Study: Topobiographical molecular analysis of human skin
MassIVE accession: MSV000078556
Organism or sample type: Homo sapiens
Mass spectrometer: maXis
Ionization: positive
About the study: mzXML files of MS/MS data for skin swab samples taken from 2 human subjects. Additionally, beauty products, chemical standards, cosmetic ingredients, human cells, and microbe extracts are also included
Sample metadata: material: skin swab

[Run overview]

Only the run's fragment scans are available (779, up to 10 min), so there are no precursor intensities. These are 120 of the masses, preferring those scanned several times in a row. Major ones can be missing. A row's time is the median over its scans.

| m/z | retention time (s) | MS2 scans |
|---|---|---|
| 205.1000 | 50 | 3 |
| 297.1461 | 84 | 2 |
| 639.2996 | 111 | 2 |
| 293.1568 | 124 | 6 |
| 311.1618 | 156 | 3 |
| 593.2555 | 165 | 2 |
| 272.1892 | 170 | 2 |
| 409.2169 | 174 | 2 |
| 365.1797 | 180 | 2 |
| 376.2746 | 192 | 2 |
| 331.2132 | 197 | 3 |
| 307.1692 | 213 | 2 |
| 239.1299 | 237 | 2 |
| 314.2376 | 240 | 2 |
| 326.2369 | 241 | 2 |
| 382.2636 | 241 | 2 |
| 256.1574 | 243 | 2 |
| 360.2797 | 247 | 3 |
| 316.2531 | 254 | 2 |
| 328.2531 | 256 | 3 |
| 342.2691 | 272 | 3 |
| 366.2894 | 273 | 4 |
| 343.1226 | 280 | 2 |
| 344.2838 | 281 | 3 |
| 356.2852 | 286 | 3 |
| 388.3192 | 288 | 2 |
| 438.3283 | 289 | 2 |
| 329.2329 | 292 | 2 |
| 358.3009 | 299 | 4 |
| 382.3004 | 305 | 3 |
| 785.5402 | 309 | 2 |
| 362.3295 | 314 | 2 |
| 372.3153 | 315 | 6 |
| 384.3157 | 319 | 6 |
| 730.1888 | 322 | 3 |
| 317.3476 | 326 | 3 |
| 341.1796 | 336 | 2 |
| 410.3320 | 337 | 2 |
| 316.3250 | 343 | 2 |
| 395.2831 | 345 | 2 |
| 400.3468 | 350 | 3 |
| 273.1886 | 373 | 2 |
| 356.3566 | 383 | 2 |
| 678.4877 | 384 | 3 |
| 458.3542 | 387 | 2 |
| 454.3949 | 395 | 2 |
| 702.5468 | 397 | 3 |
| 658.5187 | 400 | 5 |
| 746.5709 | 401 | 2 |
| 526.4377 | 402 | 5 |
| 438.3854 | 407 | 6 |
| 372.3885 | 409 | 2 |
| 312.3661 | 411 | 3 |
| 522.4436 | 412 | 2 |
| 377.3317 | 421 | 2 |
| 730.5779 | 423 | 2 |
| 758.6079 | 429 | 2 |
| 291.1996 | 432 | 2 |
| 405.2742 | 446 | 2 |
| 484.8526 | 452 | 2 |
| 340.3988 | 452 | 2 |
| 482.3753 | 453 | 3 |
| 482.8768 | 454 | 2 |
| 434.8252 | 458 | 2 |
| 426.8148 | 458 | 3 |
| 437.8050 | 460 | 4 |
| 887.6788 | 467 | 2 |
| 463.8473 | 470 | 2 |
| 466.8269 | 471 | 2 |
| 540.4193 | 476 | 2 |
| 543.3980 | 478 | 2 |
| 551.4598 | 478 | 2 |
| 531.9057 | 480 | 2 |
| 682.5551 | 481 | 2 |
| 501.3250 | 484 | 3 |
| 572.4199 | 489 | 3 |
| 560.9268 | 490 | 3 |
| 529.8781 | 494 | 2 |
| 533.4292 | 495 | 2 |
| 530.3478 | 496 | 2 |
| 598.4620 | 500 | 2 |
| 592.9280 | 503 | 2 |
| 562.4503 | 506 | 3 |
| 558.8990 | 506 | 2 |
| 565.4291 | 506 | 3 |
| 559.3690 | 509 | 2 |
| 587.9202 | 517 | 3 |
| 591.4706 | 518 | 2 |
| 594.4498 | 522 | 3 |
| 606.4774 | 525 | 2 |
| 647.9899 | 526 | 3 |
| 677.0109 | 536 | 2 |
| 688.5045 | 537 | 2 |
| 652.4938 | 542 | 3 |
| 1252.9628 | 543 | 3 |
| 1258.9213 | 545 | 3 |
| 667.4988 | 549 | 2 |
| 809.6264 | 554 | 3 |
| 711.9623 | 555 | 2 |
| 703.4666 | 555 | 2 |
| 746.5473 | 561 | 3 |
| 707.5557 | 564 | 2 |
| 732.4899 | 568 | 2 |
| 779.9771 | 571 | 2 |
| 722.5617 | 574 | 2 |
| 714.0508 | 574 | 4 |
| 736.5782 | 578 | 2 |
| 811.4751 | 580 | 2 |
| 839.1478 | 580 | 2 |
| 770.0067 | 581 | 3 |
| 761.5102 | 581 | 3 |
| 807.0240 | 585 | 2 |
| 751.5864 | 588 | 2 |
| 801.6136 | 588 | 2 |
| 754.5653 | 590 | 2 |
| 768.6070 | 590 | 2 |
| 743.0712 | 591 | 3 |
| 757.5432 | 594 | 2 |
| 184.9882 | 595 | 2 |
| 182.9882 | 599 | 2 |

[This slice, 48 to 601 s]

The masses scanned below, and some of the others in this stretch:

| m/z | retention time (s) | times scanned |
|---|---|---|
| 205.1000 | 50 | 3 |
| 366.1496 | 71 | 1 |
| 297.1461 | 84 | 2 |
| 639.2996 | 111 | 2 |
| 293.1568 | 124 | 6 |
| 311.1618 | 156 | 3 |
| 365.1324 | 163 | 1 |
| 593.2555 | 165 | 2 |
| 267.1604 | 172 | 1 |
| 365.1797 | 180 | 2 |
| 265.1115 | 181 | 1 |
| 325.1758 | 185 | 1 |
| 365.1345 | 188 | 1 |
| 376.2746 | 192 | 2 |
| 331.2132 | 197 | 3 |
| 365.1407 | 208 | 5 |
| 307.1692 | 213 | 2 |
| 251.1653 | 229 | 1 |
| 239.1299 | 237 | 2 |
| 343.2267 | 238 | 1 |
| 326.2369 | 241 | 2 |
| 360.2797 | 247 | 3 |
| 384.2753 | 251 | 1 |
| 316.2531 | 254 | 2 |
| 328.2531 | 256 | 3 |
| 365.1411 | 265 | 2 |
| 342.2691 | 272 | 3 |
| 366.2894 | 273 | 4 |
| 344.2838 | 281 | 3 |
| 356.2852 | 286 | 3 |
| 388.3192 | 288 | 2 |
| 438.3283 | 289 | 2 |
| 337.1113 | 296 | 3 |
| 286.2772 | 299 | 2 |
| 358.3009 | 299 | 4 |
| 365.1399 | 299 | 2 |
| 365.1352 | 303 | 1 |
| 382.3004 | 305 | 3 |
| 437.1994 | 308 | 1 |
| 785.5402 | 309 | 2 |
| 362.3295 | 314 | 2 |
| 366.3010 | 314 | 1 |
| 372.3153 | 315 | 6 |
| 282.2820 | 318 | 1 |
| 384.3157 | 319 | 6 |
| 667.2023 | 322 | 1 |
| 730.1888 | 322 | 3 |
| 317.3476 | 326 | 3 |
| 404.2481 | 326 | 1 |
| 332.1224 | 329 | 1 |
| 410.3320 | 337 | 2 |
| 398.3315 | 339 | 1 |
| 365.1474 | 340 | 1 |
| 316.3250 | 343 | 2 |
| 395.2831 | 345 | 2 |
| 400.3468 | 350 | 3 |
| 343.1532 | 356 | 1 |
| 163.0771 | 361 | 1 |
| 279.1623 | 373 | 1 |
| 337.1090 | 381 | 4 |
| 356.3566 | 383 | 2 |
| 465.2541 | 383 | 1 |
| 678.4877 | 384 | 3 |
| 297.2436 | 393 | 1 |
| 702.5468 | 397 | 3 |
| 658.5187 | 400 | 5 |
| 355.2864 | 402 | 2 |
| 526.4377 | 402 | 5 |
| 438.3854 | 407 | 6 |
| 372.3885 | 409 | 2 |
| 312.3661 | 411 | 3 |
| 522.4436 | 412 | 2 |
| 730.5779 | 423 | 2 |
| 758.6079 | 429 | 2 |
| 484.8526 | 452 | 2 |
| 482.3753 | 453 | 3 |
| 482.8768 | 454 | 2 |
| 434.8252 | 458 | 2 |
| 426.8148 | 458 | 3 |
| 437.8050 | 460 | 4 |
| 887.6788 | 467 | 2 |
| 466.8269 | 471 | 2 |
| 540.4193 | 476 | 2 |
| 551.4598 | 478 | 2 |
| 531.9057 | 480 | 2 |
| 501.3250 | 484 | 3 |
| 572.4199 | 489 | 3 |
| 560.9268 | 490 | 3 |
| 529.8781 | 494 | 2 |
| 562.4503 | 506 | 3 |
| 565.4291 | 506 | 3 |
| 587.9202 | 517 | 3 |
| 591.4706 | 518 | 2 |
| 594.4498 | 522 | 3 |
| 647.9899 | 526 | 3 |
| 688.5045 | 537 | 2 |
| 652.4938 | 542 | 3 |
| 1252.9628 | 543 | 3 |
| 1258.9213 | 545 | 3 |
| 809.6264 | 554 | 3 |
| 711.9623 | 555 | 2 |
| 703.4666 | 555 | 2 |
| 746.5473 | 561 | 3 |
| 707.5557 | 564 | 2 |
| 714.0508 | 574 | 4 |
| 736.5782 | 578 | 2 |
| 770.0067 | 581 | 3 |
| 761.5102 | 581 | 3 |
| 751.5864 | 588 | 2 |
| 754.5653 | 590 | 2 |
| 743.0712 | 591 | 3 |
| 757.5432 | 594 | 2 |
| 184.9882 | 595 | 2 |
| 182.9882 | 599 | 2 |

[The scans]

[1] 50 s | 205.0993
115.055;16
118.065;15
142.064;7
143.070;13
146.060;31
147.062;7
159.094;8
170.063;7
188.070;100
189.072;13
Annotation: Likely Tryptophan, NC(Cc1c[nH]c2ccccc12)C(=O)O (C11H12N2O2, [M+H]+).
Structure candidates for C11H12N2O2 [M+H]+, most likely first: 0.80 Tryptophan, NC(Cc1c[nH]c2ccccc12)C(=O)O; 0.20 not listed
Peak formulas, by exact mass: 115.055: C9H7+ (loss of C2H6N2O2); 118.065: C8H8N+ (*c1c[nH]c2ccccc12); 142.064: C10H8N+ (loss of CH5NO2); 146.060: C9H8NO+ (loss of C2H5NO); 188.070: C11H10NO2+ (loss of NH3)

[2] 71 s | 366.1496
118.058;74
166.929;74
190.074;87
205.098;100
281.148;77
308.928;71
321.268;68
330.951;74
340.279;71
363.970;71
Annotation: Best ion formula, uncertain: C16H25NNaO7+. This ion alone may not settle the call.

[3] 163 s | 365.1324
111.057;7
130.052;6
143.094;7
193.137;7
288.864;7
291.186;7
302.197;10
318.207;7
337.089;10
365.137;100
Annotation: Best ion formula, uncertain: C20H22NaO5+. This ion alone may not settle the call.

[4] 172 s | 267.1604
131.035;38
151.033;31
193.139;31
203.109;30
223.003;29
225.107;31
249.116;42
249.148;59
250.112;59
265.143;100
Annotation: Best ion formula, uncertain: C15H23O4+. This scan alone may not settle the call.

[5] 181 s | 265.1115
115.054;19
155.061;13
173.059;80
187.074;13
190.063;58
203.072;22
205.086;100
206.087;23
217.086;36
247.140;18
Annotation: Reads as metal adduct ion.

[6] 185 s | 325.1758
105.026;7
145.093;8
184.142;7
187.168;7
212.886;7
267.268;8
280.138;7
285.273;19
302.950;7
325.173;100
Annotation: Best ion formula, uncertain: C14H26N2NaO5+. This ion alone may not settle the call.

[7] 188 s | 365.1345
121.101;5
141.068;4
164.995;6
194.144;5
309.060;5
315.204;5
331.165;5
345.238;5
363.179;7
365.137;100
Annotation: Best ion formula, uncertain: C20H22NaO5+. This ion alone may not settle the call.

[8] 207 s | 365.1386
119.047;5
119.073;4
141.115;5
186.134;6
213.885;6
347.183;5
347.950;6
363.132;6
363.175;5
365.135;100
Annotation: Best ion formula, uncertain: C20H22NaO5+. This ion alone may not settle the call.

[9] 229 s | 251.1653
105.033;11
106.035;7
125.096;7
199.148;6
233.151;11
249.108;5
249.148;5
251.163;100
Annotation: Best ion formula, uncertain: C15H23O3+.
Structure candidates for C15H22O3 [M+H]+, most likely first: 0.42 Nardosinone, CC1CCC=C2C(=O)CC3OOC(C)(C)C3C21C; 0.58 not listed
Peak formulas, by exact mass: 105.033: C7H5O+; 125.096: C8H13O+; 233.151: C15H21O2+ (loss of H2O); 251.163: C15H23O3+ (precursor)

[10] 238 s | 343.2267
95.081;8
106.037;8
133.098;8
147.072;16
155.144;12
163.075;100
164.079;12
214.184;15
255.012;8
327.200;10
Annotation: Tentatively Grindelic acid, CC1=CCC2C(C)(C)CCCC2(C)C12CCC(C)(CC(=O)O)O2 or a related isomer (C20H32O3, [M+Na]+).
Structure candidates for C20H32O3 [M+Na]+, most likely first: 0.43 Grindelic acid, CC1=CCC2C(C)(C)CCCC2(C)C12CCC(C)(CC(=O)O)O2; 0.57 not listed
Peak formulas, by exact mass: 163.075: C10H11O2+

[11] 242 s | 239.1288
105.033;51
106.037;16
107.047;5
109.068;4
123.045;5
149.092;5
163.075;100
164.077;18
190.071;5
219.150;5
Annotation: Ion C13H19O4+, likely [M+H]+ of C13H18O4; structure open. Likely class: Benzene and substituted derivatives. This scan alone may not settle the call.
Structure candidates for C13H18O4 [M+H]+, most likely first: 0.16 1-(2-hydroxypropoxy)propan-2-yl benzoate, CC(O)COCC(C)OC(=O)c1ccccc1; 0.07 1-(1-hydroxypropan-2-yloxy)propan-2-yl benzoate, CC(CO)OCC(C)OC(=O)c1ccccc1; 0.07 2-(2-hydroxypropoxy)propyl benzoate, CC(O)COC(C)COC(=O)c1ccccc1; 0.05 3-(3-hydroxypropoxy)propyl benzoate, O=C(OCCCOCCCO)c1ccccc1; 0.04 2-(1-hydroxypropan-2-yloxy)propyl benzoate, CC(CO)OC(C)COC(=O)c1ccccc1; 0.61 not listed
Peak formulas, by exact mass: 105.033: C7H5O+; 123.045: C7H7O2+; 163.075: C10H11O2+ (loss of C3H8O2)

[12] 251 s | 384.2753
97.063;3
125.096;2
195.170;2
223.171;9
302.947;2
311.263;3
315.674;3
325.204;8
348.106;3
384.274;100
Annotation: Best ion formula, uncertain: C21H38NO5+.

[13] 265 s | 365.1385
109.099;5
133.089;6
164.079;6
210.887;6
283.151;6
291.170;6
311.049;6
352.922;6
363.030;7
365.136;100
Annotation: Composition C20H22NaO5+; not identified further. This ion alone may not settle the call.

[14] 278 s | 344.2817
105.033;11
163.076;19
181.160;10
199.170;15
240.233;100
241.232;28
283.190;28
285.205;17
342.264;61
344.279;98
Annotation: Best ion formula, uncertain: C19H38NO4+. This scan alone may not settle the call.
Peak formulas, by exact mass: 105.033: C7H5O+; 163.076: C10H11O2+; 199.170: C12H23O2+; 240.233: C15H30NO+; 285.205: C16H29O4+ (loss of C3H9N); 344.279: C19H38NO4+ (precursor)

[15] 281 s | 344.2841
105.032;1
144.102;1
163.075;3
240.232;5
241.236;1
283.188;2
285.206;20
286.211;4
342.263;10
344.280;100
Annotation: Best ion formula, uncertain: C19H38NO4+.
Peak formulas, by exact mass: 105.032: C7H5O+; 144.102: C7H14NO2+; 163.075: C10H11O2+; 240.232: C15H30NO+; 285.206: C16H29O4+ (loss of C3H9N); 344.280: C19H38NO4+ (precursor)

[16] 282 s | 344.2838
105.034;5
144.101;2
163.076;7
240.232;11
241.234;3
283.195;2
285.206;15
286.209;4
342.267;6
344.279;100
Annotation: Best ion formula, uncertain: C19H38NO4+.
Peak formulas, by exact mass: 105.034: C7H5O+; 144.101: C7H14NO2+; 163.076: C10H11O2+; 240.232: C15H30NO+; 285.206: C16H29O4+ (loss of C3H9N); 344.279: C19H38NO4+ (precursor)

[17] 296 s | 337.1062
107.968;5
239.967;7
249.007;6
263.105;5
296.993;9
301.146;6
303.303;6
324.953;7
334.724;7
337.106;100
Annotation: Best ion formula, uncertain: C18H18NaO5+. This ion alone may not settle the call.

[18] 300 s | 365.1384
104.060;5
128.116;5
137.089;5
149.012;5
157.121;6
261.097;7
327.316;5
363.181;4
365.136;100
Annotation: Best ion formula, uncertain: C20H22NaO5+. This ion alone may not settle the call.

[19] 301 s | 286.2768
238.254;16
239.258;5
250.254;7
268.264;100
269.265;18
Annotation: Tentatively 1-aminoheptadec-3-ene-1,2-diol, CCCCCCCCCCCCCC=CC(O)C(N)O or a related isomer (C17H35NO2, [M+H]+).
Peak formulas, by exact mass: 238.254: C16H32N+ (loss of CH4O2); 250.254: C17H32N+ (loss of 2 H2O); 268.264: C17H34NO+ (loss of H2O)

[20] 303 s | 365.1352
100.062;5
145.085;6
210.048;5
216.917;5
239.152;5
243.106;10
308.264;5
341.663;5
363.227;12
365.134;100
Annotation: Best ion formula, uncertain: C20H22NaO5+. This ion alone may not settle the call.

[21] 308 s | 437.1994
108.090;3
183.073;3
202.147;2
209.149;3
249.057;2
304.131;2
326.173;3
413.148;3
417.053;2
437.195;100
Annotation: Best ion formula, uncertain: C22H27FN4NaO3+. This ion alone may not settle the call.
Peak formulas, by exact mass: 183.073: C6H12N2NaO3+; 209.149: C11H22NaO2+; 437.195: C22H27FN4NaO3+ (precursor)

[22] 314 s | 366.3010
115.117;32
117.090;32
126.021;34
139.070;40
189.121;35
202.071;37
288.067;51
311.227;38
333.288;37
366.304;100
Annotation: Best ion formula, uncertain: C20H41NNaO3+. This ion alone may not settle the call.

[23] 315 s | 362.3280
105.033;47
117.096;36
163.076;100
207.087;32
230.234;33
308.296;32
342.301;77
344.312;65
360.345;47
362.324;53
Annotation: Best ion formula, uncertain: C20H44NO4+. This scan alone may not settle the call.

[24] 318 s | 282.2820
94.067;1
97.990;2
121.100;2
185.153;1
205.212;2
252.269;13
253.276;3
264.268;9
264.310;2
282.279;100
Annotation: Best ion formula, uncertain: C18H36NO+.
Peak formulas, by exact mass: 121.100: C9H13+; 252.269: C17H34N+ (loss of CH2O); 264.268: C18H34N+ (loss of H2O); 282.279: C18H36NO+ (precursor)

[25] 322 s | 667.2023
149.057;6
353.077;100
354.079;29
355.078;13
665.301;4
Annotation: Best ion formula, uncertain: C32H36NaO14+. This scan alone may not settle the call.

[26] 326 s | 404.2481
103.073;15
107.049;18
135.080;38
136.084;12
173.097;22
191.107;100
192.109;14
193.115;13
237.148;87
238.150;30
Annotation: Best ion formula, uncertain: C23H34NO5+.
Structure candidates for C23H30O5 [M+NH4]+, most likely first: 0.38 CCOCC(O)COc1ccc(C(C)(C)c2ccc(OCC3CO3)cc2)cc1; 0.62 not listed
Peak formulas, by exact mass: 103.073: C5H11O2+; 107.049: C7H7O+; 135.080: C9H11O+; 191.107: C12H15O2+; 237.148: C14H21O3+

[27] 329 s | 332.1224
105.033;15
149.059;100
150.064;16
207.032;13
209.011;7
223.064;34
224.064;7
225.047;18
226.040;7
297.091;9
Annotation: Best ion formula, uncertain: C15H15N7NaO+.

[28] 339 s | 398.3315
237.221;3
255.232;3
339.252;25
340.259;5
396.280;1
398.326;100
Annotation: Best ion formula, uncertain: C23H44NO4+.
Peak formulas, by exact mass: 237.221: C16H29O+; 255.232: C16H31O2+; 339.252: C20H35O4+ (loss of C3H9N); 398.326: C23H44NO4+ (precursor)

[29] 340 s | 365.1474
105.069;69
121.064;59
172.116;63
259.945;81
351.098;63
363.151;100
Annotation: Best ion formula, uncertain: C19H22N2NaO4+. This ion alone may not settle the call.

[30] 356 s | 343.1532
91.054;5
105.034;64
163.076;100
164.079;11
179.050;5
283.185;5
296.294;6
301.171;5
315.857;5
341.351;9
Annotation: Tentatively Di(propylene glycol) dibenzoate, CC(COCC(C)OC(=O)c1ccccc1)OC(=O)c1ccccc1 (C20H22O5, [M+H]+). This scan alone may not settle the call.
Structure candidates for C20H22O5 [M+H]+, most likely first: 0.62 Di(propylene glycol) dibenzoate, CC(COCC(C)OC(=O)c1ccccc1)OC(=O)c1ccccc1; 0.09 3-(3-benzoyloxypropoxy)propyl benzoate, O=C(OCCCOCCCOC(=O)c1ccccc1)c1ccccc1; 0.07 2-(2-benzoyloxypropoxy)propyl benzoate, CC(COC(=O)c1ccccc1)OCC(C)OC(=O)c1ccccc1; 0.22 not listed
Peak formulas, by exact mass: 91.054: C7H7+; 105.034: C7H5O+; 163.076: C10H11O2+; 179.050: C13H7O+

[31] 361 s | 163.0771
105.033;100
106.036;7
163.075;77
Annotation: Best ion formula, uncertain: C10H11O2+.
Structure candidates for C10H10O2 [M+H]+, most likely first: 0.34 Allyl benzoate, C=CCOC(=O)c1ccccc1; 0.66 not listed
Peak formulas, by exact mass: 105.033: C7H5O+ (loss of C3H6O); 163.075: C10H11O2+ (precursor)

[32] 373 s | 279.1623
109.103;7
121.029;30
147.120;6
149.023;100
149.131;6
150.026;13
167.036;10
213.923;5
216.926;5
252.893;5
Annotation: Tentatively Dibutyl phthalate, CCCCOC(=O)c1ccccc1C(=O)OCCCC or a related isomer (C16H22O4, [M+H]+).
Peak formulas, by exact mass: 121.029: C7H5O2+; 149.023: C8H5O3+; 149.131: C11H17+

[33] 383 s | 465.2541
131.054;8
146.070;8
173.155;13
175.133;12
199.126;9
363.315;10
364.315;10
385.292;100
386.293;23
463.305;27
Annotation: Best ion formula, uncertain: C20H43NaO8P+. This ion alone may not settle the call.
Peak formulas, by exact mass: 175.133: C9H19O3+; 385.292: C20H42NaO5+ (loss of HPO3)

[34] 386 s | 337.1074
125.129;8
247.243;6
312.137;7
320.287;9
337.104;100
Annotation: Best ion formula, uncertain: C18H18NaO5+. This ion alone may not settle the call.

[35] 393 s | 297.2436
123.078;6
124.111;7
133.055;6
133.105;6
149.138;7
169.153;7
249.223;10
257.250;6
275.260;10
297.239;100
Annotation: Best ion formula, uncertain: C18H33O3+. This scan alone may not settle the call.

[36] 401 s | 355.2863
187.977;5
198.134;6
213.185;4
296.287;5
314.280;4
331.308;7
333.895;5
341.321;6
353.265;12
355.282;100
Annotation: Best ion formula, uncertain: C21H39O4+. This scan alone may not settle the call.

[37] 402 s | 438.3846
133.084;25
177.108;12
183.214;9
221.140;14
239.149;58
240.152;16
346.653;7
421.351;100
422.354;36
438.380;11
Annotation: Ion C23H52NO6+, likely [M+NH4]+ of C23H48O6; structure open.
Structure candidates for C23H48O6 [M+NH4]+, most likely first: 0.14 2-[2-[2-[2-(2-tridecoxyethoxy)ethoxy]ethoxy]ethoxy]ethanol, CCCCCCCCCCCCCOCCOCCOCCOCCOCCO; 0.04 CC(C)CCCCCCCCCCOCCOCCOCCOCCOCCO; 0.82 not listed
Peak formulas, by exact mass: 239.149: C10H23O6+; 421.351: C23H49O6+ (loss of NH3); 438.380: C23H52NO6+ (precursor)

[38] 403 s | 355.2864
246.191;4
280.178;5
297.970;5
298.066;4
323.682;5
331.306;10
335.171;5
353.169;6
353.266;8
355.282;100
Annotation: Best ion formula, uncertain: C21H39O4+. This scan alone may not settle the call.

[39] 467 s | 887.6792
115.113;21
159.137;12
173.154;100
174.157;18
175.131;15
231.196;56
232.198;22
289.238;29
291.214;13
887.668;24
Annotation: Best ion formula, uncertain: C45H95N2O14+. This ion alone may not settle the call.
Peak formulas, by exact mass: 115.113: C7H15O+; 159.137: C9H19O2+; 173.154: C10H21O2+; 175.131: C9H19O3+; 231.196: C13H27O3+; 291.214: C15H31O5+; 887.668: C45H95N2O14+ (precursor)

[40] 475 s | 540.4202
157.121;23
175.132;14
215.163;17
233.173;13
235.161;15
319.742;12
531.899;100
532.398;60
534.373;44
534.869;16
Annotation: Best ion formula, uncertain: C29H59NNaO6+. This ion alone may not settle the call. Some main peaks are unassigned, so the spectrum may be mixed.

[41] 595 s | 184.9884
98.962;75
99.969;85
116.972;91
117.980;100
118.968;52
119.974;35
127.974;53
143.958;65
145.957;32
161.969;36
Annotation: Reads as inorganic or metal-containing ion. This scan alone may not settle the call.

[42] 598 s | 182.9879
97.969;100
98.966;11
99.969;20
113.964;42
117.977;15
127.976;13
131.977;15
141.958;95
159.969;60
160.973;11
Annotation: Reads as inorganic or metal-containing ion.

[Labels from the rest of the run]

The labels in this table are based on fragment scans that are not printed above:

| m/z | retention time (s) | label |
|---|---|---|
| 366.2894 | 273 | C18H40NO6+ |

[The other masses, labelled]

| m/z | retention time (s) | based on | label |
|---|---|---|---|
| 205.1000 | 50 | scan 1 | likely Tryptophan, C11H12N2O2 [M+H]+ |
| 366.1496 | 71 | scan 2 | tentatively C16H25NNaO7+ |
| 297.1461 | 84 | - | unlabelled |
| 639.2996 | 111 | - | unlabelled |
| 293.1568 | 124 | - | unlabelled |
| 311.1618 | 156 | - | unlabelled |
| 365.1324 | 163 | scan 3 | tentatively C20H22NaO5+ |
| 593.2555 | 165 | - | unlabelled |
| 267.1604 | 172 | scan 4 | tentatively C15H23O4+ |
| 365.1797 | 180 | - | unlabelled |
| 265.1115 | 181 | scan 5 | probably a metal adduct ion |
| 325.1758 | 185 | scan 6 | tentatively C14H26N2NaO5+ |
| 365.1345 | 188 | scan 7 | tentatively C20H22NaO5+ |
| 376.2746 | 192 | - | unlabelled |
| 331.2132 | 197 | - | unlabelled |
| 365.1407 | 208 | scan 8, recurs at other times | tentatively C20H22NaO5+ (perhaps background, or a peak's tail) |
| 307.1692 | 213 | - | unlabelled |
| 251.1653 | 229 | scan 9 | tentatively C15H23O3+ |
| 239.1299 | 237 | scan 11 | probably C13H18O4 [M+H]+ |
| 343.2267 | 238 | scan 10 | tentatively Grindelic acid or an isomer, C20H32O3 [M+Na]+ |
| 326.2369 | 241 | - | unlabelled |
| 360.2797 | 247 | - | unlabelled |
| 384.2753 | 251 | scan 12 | tentatively C21H38NO5+ |
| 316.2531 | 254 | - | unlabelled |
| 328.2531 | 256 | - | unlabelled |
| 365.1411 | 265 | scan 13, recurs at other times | probably C20H22NaO5+ (perhaps background, or a peak's tail) |
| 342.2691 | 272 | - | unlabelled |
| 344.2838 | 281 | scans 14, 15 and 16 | tentatively C19H38NO4+ |
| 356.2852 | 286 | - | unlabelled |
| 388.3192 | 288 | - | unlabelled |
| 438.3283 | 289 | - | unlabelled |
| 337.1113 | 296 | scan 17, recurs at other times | tentatively C18H18NaO5+ (perhaps background, or a peak's tail) |
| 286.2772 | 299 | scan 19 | tentatively 1-aminoheptadec-3-ene-1,2-diol or an isomer, C17H35NO2 [M+H]+ |
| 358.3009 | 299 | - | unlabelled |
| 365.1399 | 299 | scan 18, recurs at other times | tentatively C20H22NaO5+ (perhaps background, or a peak's tail) |
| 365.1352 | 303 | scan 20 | tentatively C20H22NaO5+ |
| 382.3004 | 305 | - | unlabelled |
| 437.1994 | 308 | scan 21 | tentatively C22H27FN4NaO3+ |
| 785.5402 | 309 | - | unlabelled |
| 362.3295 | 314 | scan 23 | tentatively C20H44NO4+ |
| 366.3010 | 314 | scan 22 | tentatively C20H41NNaO3+ |
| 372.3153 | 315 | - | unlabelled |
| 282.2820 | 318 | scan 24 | tentatively C18H36NO+ |
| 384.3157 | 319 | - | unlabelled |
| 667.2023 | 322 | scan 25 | tentatively C32H36NaO14+ |
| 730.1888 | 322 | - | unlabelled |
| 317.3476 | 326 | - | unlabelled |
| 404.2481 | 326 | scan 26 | tentatively C23H34NO5+ |
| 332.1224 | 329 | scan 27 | tentatively C15H15N7NaO+ |
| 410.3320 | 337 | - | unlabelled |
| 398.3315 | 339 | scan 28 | tentatively C23H44NO4+ |
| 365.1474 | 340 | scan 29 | tentatively C19H22N2NaO4+ |
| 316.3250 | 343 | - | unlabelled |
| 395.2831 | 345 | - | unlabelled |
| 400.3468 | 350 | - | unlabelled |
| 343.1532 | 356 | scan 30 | tentatively Di(propylene glycol) dibenzoate, C20H22O5 [M+H]+, usually a lab contaminant |
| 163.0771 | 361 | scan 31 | tentatively C10H11O2+ |
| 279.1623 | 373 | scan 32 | tentatively Dibutyl phthalate or an isomer, C16H22O4 [M+H]+, usually a lab contaminant |
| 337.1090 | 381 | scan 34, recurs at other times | tentatively C18H18NaO5+ (perhaps background, or a peak's tail) |
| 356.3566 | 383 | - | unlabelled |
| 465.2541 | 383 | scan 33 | tentatively C20H43NaO8P+ |
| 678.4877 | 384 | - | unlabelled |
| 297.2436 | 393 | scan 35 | tentatively C18H33O3+ |
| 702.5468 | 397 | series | probably a PEG-type polymer or detergent, in a series 44.026 Da apart in neutral mass |
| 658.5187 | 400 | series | probably a PEG-type polymer or detergent, in a series 44.026 Da apart in neutral mass |
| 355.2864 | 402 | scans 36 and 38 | tentatively C21H39O4+ |
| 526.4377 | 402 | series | probably a PEG-type polymer or detergent, in a series 44.026 Da apart in neutral mass |
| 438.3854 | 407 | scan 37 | probably C23H48O6 [M+NH4]+, in a PEG-type series, so probably a contaminant |
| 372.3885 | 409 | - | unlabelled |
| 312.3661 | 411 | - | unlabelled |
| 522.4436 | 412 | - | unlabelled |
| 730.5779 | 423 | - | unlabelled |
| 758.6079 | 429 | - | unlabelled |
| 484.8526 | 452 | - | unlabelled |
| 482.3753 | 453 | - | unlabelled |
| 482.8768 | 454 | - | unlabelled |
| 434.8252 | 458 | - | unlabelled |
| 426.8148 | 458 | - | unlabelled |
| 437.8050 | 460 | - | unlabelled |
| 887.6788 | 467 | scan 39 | tentatively C45H95N2O14+ |
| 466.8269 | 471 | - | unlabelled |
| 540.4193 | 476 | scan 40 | tentatively C29H59NNaO6+ (the spectrum may be mixed) |
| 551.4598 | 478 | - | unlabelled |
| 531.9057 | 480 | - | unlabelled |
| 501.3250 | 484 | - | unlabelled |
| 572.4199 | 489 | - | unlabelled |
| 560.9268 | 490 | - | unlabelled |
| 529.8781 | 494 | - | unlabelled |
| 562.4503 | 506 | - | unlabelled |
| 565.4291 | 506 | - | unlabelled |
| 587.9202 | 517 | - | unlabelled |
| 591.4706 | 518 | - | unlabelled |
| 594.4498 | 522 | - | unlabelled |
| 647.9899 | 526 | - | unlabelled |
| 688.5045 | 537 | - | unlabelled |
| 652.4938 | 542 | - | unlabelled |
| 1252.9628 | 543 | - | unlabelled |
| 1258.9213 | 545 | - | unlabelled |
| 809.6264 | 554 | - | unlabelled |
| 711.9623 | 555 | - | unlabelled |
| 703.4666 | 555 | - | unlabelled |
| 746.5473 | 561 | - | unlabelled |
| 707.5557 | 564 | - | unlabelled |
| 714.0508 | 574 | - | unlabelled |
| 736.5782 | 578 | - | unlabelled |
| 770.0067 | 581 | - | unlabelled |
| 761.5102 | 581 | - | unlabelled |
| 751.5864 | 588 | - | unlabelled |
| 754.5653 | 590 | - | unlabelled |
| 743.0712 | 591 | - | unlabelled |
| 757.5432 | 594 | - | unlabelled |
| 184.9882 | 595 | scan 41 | probably an inorganic or metal-containing ion |
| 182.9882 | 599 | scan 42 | probably an inorganic or metal-containing ion |